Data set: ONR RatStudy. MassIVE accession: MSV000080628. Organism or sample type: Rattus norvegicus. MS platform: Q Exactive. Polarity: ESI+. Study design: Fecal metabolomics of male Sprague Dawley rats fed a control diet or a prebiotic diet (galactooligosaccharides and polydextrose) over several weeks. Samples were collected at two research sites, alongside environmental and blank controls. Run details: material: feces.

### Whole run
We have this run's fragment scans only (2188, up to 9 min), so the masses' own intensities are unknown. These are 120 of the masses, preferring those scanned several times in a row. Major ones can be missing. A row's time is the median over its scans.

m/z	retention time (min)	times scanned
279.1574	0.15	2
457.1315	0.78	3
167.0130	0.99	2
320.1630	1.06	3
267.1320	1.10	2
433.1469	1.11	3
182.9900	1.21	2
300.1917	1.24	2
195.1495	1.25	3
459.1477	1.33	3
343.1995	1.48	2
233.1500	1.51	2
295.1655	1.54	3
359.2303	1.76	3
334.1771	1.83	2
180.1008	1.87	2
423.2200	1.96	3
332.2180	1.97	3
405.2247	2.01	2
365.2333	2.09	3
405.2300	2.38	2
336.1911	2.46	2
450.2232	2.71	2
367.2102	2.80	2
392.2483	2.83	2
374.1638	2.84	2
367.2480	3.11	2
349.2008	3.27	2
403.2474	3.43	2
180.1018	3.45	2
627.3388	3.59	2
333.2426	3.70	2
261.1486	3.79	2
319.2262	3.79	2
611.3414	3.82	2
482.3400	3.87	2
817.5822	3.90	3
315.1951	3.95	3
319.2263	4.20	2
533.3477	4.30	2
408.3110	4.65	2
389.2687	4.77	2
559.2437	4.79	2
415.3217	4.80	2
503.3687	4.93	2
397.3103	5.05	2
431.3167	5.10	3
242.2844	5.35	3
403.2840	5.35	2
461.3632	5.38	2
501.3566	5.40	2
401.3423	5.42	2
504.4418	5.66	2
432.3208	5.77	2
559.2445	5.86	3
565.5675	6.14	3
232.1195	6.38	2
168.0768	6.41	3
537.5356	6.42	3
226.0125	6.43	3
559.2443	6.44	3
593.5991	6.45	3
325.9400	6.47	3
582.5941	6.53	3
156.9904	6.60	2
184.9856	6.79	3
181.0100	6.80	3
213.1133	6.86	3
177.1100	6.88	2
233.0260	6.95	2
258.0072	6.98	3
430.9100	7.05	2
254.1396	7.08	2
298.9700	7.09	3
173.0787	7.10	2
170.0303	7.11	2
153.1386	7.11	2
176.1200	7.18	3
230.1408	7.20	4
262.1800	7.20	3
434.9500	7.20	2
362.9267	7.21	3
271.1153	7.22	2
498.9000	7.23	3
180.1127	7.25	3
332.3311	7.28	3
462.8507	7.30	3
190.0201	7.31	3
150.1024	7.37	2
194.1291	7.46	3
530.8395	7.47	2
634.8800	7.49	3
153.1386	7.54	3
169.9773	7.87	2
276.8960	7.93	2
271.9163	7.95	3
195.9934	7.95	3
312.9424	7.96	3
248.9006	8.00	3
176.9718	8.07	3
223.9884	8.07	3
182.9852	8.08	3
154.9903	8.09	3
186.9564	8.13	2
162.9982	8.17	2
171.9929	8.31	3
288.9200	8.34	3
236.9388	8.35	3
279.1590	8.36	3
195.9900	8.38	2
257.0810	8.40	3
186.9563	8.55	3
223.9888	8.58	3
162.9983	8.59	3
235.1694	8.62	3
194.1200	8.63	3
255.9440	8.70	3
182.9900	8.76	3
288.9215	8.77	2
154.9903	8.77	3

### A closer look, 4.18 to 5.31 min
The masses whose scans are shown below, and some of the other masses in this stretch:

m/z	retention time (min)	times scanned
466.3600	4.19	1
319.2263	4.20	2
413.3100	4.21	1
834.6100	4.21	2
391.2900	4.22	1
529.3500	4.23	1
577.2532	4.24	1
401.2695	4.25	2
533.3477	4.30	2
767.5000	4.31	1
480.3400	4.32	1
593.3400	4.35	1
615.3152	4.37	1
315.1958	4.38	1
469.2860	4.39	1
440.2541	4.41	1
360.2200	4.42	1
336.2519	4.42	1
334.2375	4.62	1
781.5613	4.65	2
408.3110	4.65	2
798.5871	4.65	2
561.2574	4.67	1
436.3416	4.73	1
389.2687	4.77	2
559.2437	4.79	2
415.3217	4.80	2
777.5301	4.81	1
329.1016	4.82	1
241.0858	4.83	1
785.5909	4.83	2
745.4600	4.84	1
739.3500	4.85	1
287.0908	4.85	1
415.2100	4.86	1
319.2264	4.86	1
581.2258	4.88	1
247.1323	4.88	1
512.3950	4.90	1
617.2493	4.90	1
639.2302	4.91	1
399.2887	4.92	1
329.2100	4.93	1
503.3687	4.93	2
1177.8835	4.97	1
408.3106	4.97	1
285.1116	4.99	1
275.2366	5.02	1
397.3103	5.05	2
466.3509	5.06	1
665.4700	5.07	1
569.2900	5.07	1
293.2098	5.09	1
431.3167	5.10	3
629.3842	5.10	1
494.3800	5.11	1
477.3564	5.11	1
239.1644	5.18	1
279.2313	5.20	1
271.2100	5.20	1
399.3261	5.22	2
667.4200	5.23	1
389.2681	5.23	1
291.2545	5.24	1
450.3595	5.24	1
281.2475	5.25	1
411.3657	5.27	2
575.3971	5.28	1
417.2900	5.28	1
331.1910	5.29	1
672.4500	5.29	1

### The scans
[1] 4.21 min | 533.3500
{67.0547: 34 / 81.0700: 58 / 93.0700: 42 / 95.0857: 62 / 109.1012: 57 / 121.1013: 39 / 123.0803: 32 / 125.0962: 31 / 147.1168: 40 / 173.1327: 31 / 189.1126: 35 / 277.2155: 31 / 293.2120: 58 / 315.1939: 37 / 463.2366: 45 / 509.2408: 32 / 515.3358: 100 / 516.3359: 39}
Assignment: Best ion formula, uncertain: C31H49O7+.
Peak formulas, by exact mass: 67.0547 C5H7+; 81.0700 C6H9+; 93.0700 C7H9+; 95.0857 C7H11+; 109.1012 C8H13+; 121.1013 C9H13+; 123.0803 C8H11O+; 125.0962 C8H13O+; 147.1168 C11H15+; 173.1327 C13H17+; 189.1126 C9H17O4+; 277.2155 C18H29O2+; 293.2120 C18H29O3+; 315.1939 C20H27O3+; 515.3358 C31H47O6+

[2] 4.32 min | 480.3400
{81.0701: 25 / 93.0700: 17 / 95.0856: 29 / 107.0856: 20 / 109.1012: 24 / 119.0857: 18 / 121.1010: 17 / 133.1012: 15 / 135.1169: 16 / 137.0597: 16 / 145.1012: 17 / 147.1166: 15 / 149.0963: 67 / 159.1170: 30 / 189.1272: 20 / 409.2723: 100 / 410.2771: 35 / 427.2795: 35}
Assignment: Low-mass fragments fit 159.1170 C12H15+, 147.1166 C11H15+, 145.1012 C11H13+, 135.1169 C10H15+, 133.1012 C10H13+, 121.1010 C9H13+, 119.0857 C9H11+, 109.1012 C8H13+, 107.0856 C8H11+, 95.0856 C7H11+, 93.0700 C7H9+, 81.0701 C6H9+. No formula scored well. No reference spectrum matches.

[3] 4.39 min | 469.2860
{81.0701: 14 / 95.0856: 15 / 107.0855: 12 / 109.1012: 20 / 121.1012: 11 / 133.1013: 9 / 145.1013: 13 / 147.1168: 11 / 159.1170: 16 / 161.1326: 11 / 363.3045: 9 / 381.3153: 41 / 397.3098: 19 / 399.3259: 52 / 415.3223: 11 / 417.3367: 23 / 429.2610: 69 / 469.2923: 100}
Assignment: Low-mass fragments fit 161.1326 C12H17+, 159.1170 C12H15+, 147.1168 C11H15+, 145.1013 C11H13+, 133.1013 C10H13+, 121.1012 C9H13+, 109.1012 C8H13+, 107.0855 C8H11+, 95.0856 C7H11+, 81.0701 C6H9+. No formula scored well. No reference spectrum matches.

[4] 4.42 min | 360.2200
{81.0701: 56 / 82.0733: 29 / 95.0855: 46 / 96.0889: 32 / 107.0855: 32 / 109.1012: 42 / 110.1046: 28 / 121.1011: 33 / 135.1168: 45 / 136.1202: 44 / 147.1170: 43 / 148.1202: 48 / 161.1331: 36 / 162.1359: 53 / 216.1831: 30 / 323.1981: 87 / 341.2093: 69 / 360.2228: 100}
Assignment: Low-mass fragments fit 161.1331 C12H17+, 147.1170 C11H15+, 135.1168 C10H15+, 121.1011 C9H13+, 109.1012 C8H13+, 107.0855 C8H11+, 95.0855 C7H11+, 81.0701 C6H9+. No formula scored well. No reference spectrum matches.

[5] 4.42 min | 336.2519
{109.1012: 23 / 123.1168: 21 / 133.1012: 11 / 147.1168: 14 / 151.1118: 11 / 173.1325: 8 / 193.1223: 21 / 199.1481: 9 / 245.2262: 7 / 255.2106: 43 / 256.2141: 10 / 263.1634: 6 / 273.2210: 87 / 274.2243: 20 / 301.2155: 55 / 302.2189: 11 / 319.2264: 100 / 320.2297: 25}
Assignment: C20H34NO3+; most likely C20H30O3 as [M+NH4]+. No structure assigned. Likely class: Prenol lipids.
Ranked candidates for C20H30O3 [M+NH4]+: Isosteviol, CC12CCC3C(CCC4C(C)(C(=O)O)CCCC34C)(CC1=O)C2: 27%; CC(C)C1=CC2(O)CCC3C(C)(C)CCCC34C(=O)OC24CC1: 5%; something else: 68%
Peak formulas, by exact mass: 109.1012 C8H13+; 123.1168 C9H15+; 133.1012 C10H13+; 147.1168 C11H15+; 151.1118 C10H15O+; 173.1325 C13H17+; 193.1223 C12H17O2+; 245.2262 C18H29+; 255.2106 C19H27+; 263.1634 C16H23O3+; 273.2210 C19H29O+; 301.2155 C20H29O2+; 319.2264 C20H31O3+

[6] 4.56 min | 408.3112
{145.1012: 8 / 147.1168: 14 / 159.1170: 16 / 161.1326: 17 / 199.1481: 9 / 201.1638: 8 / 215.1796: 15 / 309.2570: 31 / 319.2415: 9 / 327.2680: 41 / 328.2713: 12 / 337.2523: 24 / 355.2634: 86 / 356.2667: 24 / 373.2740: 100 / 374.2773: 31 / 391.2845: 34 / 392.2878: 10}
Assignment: Tentatively 12-Ketolithocholic acid, CC(CCC(=O)O)C1CCC2C3CCC4CC(O)CCC4(C)C3CC(=O)C12C (C24H38O4, [M+NH4]+). Likely class: Steroids and steroid derivatives.
Ranked candidates for C24H38O4 [M+NH4]+: 12-Ketolithocholic acid, CC(CCC(=O)O)C1CCC2C3CCC4CC(O)CCC4(C)C3CC(=O)C12C: 57%; 7beta-Hydroxy-12-oxo-5beta-cholan-24-oic Acid, CC(CCC(=O)O)C1CCC2C3C(O)CC4CCCCC4(C)C3CC(=O)C12C: 7%; 3a,7k-chenodeoxy-cholic-acid, CC(CCC(=O)O)C1CCC2C3C(=O)CC4CC(O)CCC4(C)C3CCC12C: 6%; something else: 30%
Peak formulas, by exact mass: 145.1012 C11H13+; 147.1168 C11H15+; 159.1170 C12H15+; 161.1326 C12H17+; 199.1481 C15H19+; 201.1638 C15H21+; 215.1796 C16H23+; 309.2570 C23H33+; 319.2415 C24H31+; 327.2680 C23H35O+; 337.2523 C24H33O+; 355.2634 C24H35O2+; 373.2740 C24H37O3+; 391.2845 C24H39O4+

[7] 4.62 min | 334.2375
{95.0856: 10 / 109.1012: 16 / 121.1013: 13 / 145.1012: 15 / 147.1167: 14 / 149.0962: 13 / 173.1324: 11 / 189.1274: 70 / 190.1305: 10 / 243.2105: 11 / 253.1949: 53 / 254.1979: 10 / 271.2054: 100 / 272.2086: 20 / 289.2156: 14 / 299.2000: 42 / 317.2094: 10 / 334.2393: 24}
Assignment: Composition C20H32NO3+; not identified further.
Peak formulas, by exact mass: 95.0856 C7H11+; 109.1012 C8H13+; 121.1013 C9H13+; 145.1012 C11H13+; 147.1167 C11H15+; 149.0962 C10H13O+; 173.1324 C13H17+; 189.1274 C13H17O+; 243.2105 C18H27+; 253.1949 C19H25+; 271.2054 C19H27O+; 289.2156 C19H29O2+; 299.2000 C20H27O2+; 334.2393 precursor

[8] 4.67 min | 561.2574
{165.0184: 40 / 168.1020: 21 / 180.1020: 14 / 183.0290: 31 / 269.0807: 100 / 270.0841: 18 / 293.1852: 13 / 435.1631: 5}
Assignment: Formula candidates: C25H42N2O10P+, score 0.10. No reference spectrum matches.

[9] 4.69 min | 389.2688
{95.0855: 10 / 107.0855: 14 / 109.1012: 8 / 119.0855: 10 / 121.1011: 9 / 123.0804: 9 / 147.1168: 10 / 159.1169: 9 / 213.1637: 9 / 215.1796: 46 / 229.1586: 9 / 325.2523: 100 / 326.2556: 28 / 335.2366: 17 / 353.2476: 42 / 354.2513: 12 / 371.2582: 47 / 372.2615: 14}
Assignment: Tentatively 3,12-Diketocholanic acid, CC(CCC(=O)O)C1CCC2C3CCC4CC(=O)CCC4(C)C3CC(=O)C12C or a related isomer (C24H36O4, [M+H]+). Likely class: Steroids and steroid derivatives.
Ranked candidates for C24H36O4 [M+H]+: 3,12-Diketocholanic acid, CC(CCC(=O)O)C1CCC2C3CCC4CC(=O)CCC4(C)C3CC(=O)C12C: 40%; 7,12-Dioxo-5beta-cholan-24-oic acid, CC(CCC(=O)O)C1CCC2C3C(=O)CC4CCCCC4(C)C3CC(=O)C12C: 4%; something else: 56%
Peak formulas, by exact mass: 95.0855 C7H11+; 107.0855 C8H11+; 109.1012 C8H13+; 119.0855 C9H11+; 121.1011 C9H13+; 123.0804 C8H11O+; 147.1168 C11H15+; 159.1169 C12H15+; 213.1637 C16H21+; 215.1796 C16H23+; 229.1586 C16H21O+; 325.2523 C23H33O+; 335.2366 C24H31O+; 353.2476 C24H33O2+; 371.2582 C24H35O3+

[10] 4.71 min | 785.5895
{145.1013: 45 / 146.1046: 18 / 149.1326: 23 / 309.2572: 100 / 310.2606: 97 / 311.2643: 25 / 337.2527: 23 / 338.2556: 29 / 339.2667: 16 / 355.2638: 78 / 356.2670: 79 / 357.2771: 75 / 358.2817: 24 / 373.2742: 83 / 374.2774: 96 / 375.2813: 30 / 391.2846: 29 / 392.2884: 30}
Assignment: Best ion formula, uncertain: C48H81O8+.
Peak formulas, by exact mass: 145.1013 C11H13+; 149.1326 C11H17+; 309.2572 C23H33+; 337.2527 C24H33O+; 339.2667 C24H35O+; 355.2638 C24H35O2+; 357.2771 C24H37O2+; 373.2742 C24H37O3+; 391.2846 C24H39O4+

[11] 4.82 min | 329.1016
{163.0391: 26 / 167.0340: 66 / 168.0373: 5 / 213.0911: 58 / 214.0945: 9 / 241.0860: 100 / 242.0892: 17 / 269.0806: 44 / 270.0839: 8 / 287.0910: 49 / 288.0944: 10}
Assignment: [M+H]+ of C18H16O6, probably Alpinone 3-acetate, COc1cc(O)c2c(c1)OC(c1ccccc1)C(OC(C)=O)C2=O. Likely class: Flavonoids.
Ranked candidates for C18H16O6 [M+H]+: Alpinone 3-acetate, COc1cc(O)c2c(c1)OC(c1ccccc1)C(OC(C)=O)C2=O: 71%; something else: 29%
Peak formulas, by exact mass: 163.0391 C9H7O3+; 167.0340 C8H7O4+; 213.0911 C14H13O2+; 241.0860 C15H13O3+; 269.0806 C16H13O4+ (*C1C(=O)c2c(O)cc(OC)cc2OC1c1ccccc1); 287.0910 C16H15O5+

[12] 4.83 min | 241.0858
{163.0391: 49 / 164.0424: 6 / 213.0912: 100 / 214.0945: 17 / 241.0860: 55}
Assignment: Composition C15H13O3+; not identified further. Possibly formed in the source.
Peak formulas, by exact mass: 163.0391 C9H7O3+; 213.0912 C14H13O2+; 241.0860 precursor

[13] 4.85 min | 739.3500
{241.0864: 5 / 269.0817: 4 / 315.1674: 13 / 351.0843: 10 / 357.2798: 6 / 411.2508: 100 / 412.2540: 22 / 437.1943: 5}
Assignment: Formula candidates: C32H55N2O17+, score 0.13. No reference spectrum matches.

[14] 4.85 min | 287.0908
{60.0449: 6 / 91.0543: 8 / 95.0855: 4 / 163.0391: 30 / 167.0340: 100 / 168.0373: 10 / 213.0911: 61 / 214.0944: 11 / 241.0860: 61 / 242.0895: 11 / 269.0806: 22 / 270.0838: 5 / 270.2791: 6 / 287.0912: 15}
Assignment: Composition C16H15O5+; not identified further. Likely class: Flavonoids.
Peak formulas, by exact mass: 91.0543 C7H7+; 163.0391 C9H7O3+; 167.0340 C8H7O4+; 213.0911 C14H13O2+; 241.0860 C15H13O3+; 269.0806 C16H13O4+; 287.0912 precursor

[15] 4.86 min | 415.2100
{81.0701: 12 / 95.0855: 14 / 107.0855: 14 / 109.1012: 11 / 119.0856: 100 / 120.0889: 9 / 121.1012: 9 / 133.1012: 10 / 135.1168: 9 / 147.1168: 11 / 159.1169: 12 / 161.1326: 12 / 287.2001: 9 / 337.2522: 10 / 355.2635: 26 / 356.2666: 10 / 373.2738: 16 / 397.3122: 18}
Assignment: C22H32NaO6+; most likely C22H32O6 as [M+Na]+. No structure assigned.
Ranked candidates for C22H32O6 [M+Na]+: CC(=O)OC1(C)C(OC(=O)C2(C)OC2C)CCC2(C)CC(=O)C(=C(C)C)CC21: 14%; something else: 86%
Peak formulas, by exact mass: 81.0701 C6H9+; 95.0855 C7H11+; 107.0855 C8H11+; 109.1012 C8H13+; 119.0856 C9H11+; 121.1012 C9H13+; 133.1012 C10H13+; 135.1168 C10H15+; 147.1168 C11H15+; 159.1169 C12H15+; 161.1326 C12H17+

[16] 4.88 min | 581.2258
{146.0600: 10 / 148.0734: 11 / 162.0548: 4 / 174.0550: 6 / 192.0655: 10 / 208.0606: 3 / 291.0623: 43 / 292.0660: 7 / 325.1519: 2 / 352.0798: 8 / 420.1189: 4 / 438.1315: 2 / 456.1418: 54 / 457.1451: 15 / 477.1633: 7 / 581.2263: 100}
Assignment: Level 4: C32H31F3N2O5 | [M+H]+.
Peak formulas, by exact mass: 146.0600 C9H8NO+; 162.0548 C9H8NO2+; 174.0550 C10H8NO2+; 192.0655 C10H10NO3+; 438.1315 C25H19F3NO3+; 456.1418 C25H21F3NO4+; 581.2263 precursor

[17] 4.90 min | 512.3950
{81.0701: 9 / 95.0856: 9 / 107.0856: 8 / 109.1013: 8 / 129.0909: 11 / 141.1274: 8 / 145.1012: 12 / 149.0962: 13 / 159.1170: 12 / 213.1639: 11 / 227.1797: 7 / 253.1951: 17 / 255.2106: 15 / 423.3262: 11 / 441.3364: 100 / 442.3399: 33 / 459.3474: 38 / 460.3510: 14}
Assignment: C29H54NO6+; most likely C29H50O6 as [M+NH4]+. No structure assigned. Likely class: Steroids and steroid derivatives.
Peak formulas, by exact mass: 81.0701 C6H9+; 95.0856 C7H11+; 107.0856 C8H11+; 109.1013 C8H13+; 129.0909 C7H13O2+; 141.1274 C9H17O+; 145.1012 C11H13+; 149.0962 C10H13O+; 159.1170 C12H15+; 213.1639 C16H21+; 227.1797 C17H23+; 253.1951 C19H25+; 255.2106 C19H27+; 423.3262 C29H43O2+; 441.3364 C29H45O3+; 459.3474 C29H47O4+

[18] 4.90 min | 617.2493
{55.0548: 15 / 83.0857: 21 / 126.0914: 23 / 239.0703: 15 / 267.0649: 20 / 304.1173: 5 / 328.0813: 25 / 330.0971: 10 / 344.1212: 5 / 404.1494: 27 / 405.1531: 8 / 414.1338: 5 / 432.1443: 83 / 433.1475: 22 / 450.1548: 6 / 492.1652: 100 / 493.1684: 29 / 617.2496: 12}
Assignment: Low-mass fragments fit 83.0857 C6H11+, 55.0548 C4H7+. No formula scored well. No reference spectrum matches.

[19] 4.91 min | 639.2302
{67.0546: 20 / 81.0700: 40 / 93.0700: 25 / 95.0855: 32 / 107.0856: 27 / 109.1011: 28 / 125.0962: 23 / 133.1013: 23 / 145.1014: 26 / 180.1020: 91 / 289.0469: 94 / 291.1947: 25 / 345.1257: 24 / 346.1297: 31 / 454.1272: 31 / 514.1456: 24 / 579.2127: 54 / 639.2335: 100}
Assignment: Low-mass fragments fit 145.1014 C11H13+, 133.1013 C10H13+, 109.1011 C8H13+, 107.0856 C8H11+, 95.0855 C7H11+, 93.0700 C7H9+, 81.0700 C6H9+, 67.0546 C5H7+. No formula scored well. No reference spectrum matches.

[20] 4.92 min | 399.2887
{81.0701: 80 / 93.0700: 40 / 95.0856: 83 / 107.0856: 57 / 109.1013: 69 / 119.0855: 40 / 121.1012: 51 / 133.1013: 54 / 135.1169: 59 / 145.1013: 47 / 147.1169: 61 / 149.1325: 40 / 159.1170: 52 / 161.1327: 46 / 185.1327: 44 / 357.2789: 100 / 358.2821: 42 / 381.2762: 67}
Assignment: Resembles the [M+H-H2O]+ spectrum of a known compound (CCOC(=O)CCC(C)C1CCC2C3CCC4CC(O)CCC4(C)C3CC(O)C12C, m/z 403.3207); the precursor differs by -H4. Ion formula C26H39O3+. The link is tentative.
Peak formulas, by exact mass: 81.0701 C6H9+; 93.0700 C7H9+; 95.0856 C7H11+; 107.0856 C8H11+; 109.1013 C8H13+; 119.0855 C9H11+; 121.1012 C9H13+; 133.1013 C10H13+; 135.1169 C10H15+; 145.1013 C11H13+; 147.1169 C11H15+; 149.1325 C11H17+; 159.1170 C12H15+; 161.1327 C12H17+; 185.1327 C14H17+; 357.2789 C24H37O2+

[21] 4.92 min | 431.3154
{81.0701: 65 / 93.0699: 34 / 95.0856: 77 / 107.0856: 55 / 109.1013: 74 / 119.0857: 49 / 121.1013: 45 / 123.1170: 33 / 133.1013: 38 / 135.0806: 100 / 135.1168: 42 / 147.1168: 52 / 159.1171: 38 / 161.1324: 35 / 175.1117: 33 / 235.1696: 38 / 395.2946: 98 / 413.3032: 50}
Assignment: Level 3: related to the [M+H-H2O]+ ion of Deoxycholic acid, CC(CCC(=O)O)C1CCC2C3CCC4CC(O)CCC4(C)C3CC(O)C12C, with +C3H4O (+56.0262 Da). Ion formula C27H43O4+. Treat the relationship as a lead only.
Peak formulas, by exact mass: 81.0701 C6H9+; 93.0699 C7H9+; 95.0856 C7H11+; 107.0856 C8H11+; 109.1013 C8H13+; 119.0857 C9H11+; 121.1013 C9H13+; 123.1170 C9H15+; 133.1013 C10H13+; 135.0806 C9H11O+; 135.1168 C10H15+; 147.1168 C11H15+; 159.1171 C12H15+; 161.1324 C12H17+; 175.1117 C12H15O+; 395.2946 C27H39O2+; 413.3032 C27H41O3+

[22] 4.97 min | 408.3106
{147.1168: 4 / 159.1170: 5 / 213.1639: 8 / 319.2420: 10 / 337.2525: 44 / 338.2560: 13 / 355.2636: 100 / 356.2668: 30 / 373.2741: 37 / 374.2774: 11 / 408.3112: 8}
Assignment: Composition C24H42NO4+; not identified further. Likely class: Steroids and steroid derivatives.
Peak formulas, by exact mass: 147.1168 C11H15+; 159.1170 C12H15+; 213.1639 C16H21+; 319.2420 C24H31+; 337.2525 C24H33O+; 355.2636 C24H35O2+; 373.2741 C24H37O3+; 408.3112 precursor

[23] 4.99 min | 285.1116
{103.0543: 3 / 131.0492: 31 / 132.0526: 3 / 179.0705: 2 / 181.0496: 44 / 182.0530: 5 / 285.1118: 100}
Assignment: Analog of Pinocembrin (O=C1CC(c2ccccc2)Oc2cc(O)cc(O)c21); mass difference +28.0313, +C2H4. That gives C17H16O4 ([M+H]+). The link is tentative.
Peak formulas, by exact mass: 103.0543 C8H7+; 131.0492 C9H7O+; 179.0705 C10H11O3+; 181.0496 C9H9O4+; 285.1118 precursor

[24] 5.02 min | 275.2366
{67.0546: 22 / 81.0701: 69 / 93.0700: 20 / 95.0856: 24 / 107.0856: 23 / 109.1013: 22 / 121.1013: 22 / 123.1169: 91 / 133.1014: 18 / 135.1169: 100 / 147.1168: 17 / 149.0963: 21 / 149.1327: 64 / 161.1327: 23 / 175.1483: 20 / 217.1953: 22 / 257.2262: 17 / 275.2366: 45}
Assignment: Composition C19H31O+; not identified further.
Peak formulas, by exact mass: 67.0546 C5H7+; 81.0701 C6H9+; 93.0700 C7H9+; 95.0856 C7H11+; 107.0856 C8H11+; 109.1013 C8H13+; 121.1013 C9H13+; 123.1169 C9H15+; 133.1014 C10H13+; 135.1169 C10H15+; 147.1168 C11H15+; 149.0963 C10H13O+; 149.1327 C11H17+; 161.1327 C12H17+; 175.1483 C13H19+; 217.1953 C16H25+; 257.2262 C19H29+; 275.2366 precursor

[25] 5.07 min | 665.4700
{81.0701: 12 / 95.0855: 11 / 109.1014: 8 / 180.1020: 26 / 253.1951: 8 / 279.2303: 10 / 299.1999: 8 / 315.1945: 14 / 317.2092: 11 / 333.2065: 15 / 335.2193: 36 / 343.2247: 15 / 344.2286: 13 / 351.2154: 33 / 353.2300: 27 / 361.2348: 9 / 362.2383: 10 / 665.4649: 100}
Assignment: Low-mass fragments fit 109.1014 C8H13+, 95.0855 C7H11+, 81.0701 C6H9+. No formula scored well. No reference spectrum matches.

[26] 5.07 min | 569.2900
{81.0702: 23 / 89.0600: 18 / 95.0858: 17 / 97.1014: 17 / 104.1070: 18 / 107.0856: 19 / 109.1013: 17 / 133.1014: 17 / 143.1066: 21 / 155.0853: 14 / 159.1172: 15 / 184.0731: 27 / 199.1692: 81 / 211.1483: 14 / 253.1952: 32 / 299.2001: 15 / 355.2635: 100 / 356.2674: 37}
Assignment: Low-mass fragments fit 159.1172 C12H15+, 155.0853 C12H11+, 133.1014 C10H13+, 109.1013 C8H13+, 107.0856 C8H11+, 104.1070 C5H14NO+, 97.1014 C7H13+, 95.0858 C7H11+, 89.0600 C4H9O2+, 81.0702 C6H9+. Commonly read as 104.1070 (choline), 89.0600 (polyethylene glycol unit), though other structures fit. No formula scored well. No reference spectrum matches.

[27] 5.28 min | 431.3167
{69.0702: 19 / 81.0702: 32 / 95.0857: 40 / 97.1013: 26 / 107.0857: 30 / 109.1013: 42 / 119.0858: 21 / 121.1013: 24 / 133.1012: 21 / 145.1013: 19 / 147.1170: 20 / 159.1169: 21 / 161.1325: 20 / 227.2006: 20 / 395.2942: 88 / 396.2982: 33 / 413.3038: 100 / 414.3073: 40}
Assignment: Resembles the [M+H-H2O]+ spectrum of Deoxycholic acid (CC(CCC(=O)O)C1CCC2C3CCC4CC(O)CCC4(C)C3CC(O)C12C, m/z 375.2894); the precursor differs by +C3H4O. Ion formula C27H43O4+. The scaffold is a hypothesis.
Peak formulas, by exact mass: 69.0702 C5H9+; 81.0702 C6H9+; 95.0857 C7H11+; 107.0857 C8H11+; 109.1013 C8H13+; 119.0858 C9H11+; 121.1013 C9H13+; 133.1012 C10H13+; 145.1013 C11H13+; 147.1170 C11H15+; 159.1169 C12H15+; 161.1325 C12H17+; 395.2942 C27H39O2+; 413.3038 C27H41O3+

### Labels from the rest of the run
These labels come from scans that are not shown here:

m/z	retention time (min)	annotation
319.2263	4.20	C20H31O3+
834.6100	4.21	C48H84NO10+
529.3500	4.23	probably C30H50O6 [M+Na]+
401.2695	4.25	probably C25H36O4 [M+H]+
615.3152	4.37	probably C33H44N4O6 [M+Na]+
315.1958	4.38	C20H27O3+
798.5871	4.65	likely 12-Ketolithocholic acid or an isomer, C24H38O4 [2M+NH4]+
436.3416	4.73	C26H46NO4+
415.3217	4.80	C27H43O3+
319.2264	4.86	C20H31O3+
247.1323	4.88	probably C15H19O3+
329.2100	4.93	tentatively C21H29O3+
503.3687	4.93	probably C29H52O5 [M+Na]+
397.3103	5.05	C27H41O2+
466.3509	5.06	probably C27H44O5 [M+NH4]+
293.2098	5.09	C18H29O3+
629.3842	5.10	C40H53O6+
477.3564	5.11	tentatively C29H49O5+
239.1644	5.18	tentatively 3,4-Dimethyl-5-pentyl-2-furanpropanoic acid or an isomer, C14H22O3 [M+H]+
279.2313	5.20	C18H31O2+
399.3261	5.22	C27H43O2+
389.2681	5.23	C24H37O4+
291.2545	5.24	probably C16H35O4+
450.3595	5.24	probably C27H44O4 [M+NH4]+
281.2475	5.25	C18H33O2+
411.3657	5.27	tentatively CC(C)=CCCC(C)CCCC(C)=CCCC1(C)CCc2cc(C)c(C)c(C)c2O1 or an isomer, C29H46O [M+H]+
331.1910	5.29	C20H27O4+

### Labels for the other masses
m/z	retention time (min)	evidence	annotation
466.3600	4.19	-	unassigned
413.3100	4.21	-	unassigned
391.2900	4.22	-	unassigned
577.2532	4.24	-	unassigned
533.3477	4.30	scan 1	tentatively C31H49O7+
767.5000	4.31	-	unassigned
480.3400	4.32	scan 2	unassigned
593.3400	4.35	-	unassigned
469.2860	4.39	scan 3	unassigned
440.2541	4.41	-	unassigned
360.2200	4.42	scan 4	unassigned
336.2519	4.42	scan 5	probably C20H30O3 [M+NH4]+
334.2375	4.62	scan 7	C20H32NO3+
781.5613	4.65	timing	probably [2M+H]+ of the molecule that gives 798.5871 (likely 12-Ketolithocholic acid or an isomer)
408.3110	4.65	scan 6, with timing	probably [M+NH4]+ of the molecule that gives 798.5871 (likely 12-Ketolithocholic acid or an isomer)
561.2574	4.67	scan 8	unassigned
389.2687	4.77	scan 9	tentatively 3,12-Diketocholanic acid or an isomer, C24H36O4 [M+H]+
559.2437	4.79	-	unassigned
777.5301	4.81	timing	probably [2M+H]+ of the molecule that gives 389.2687 (tentatively 3,12-Diketocholanic acid or an isomer)
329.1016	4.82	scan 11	likely Alpinone 3-acetate, C18H16O6 [M+H]+
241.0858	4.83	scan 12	C15H13O3+
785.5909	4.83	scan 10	tentatively C48H81O8+
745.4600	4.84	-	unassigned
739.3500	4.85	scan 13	unassigned
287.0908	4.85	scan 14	C16H15O5+
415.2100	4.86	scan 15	probably C22H32O6 [M+Na]+
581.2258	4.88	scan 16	probably C32H31F3N2O5 [M+H]+
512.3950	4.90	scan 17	probably C29H50O6 [M+NH4]+
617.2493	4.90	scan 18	unassigned
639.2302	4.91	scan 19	unassigned
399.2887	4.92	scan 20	C26H39O3+
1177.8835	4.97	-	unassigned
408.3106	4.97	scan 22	C24H42NO4+
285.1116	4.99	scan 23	probably C17H16O4 [M+H]+
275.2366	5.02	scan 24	C19H31O+
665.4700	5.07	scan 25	unassigned
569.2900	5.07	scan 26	unassigned
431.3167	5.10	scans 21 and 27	C27H43O4+
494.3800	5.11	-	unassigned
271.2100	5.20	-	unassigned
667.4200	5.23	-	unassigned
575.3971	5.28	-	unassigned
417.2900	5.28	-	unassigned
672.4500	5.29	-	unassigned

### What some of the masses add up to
- At 4.65 min, 3 masses probably come from one molecule, likely 12-Ketolithocholic acid or an isomer (C24H38O4): 798.5871 [2M+NH4]+, 408.3110 [M+NH4]+ and 781.5613 [2M+H]+.
- At 4.77 min, 2 masses probably come from one molecule, tentatively 3,12-Diketocholanic acid or an isomer (C24H36O4): 389.2687 [M+H]+ and 777.5301 [2M+H]+.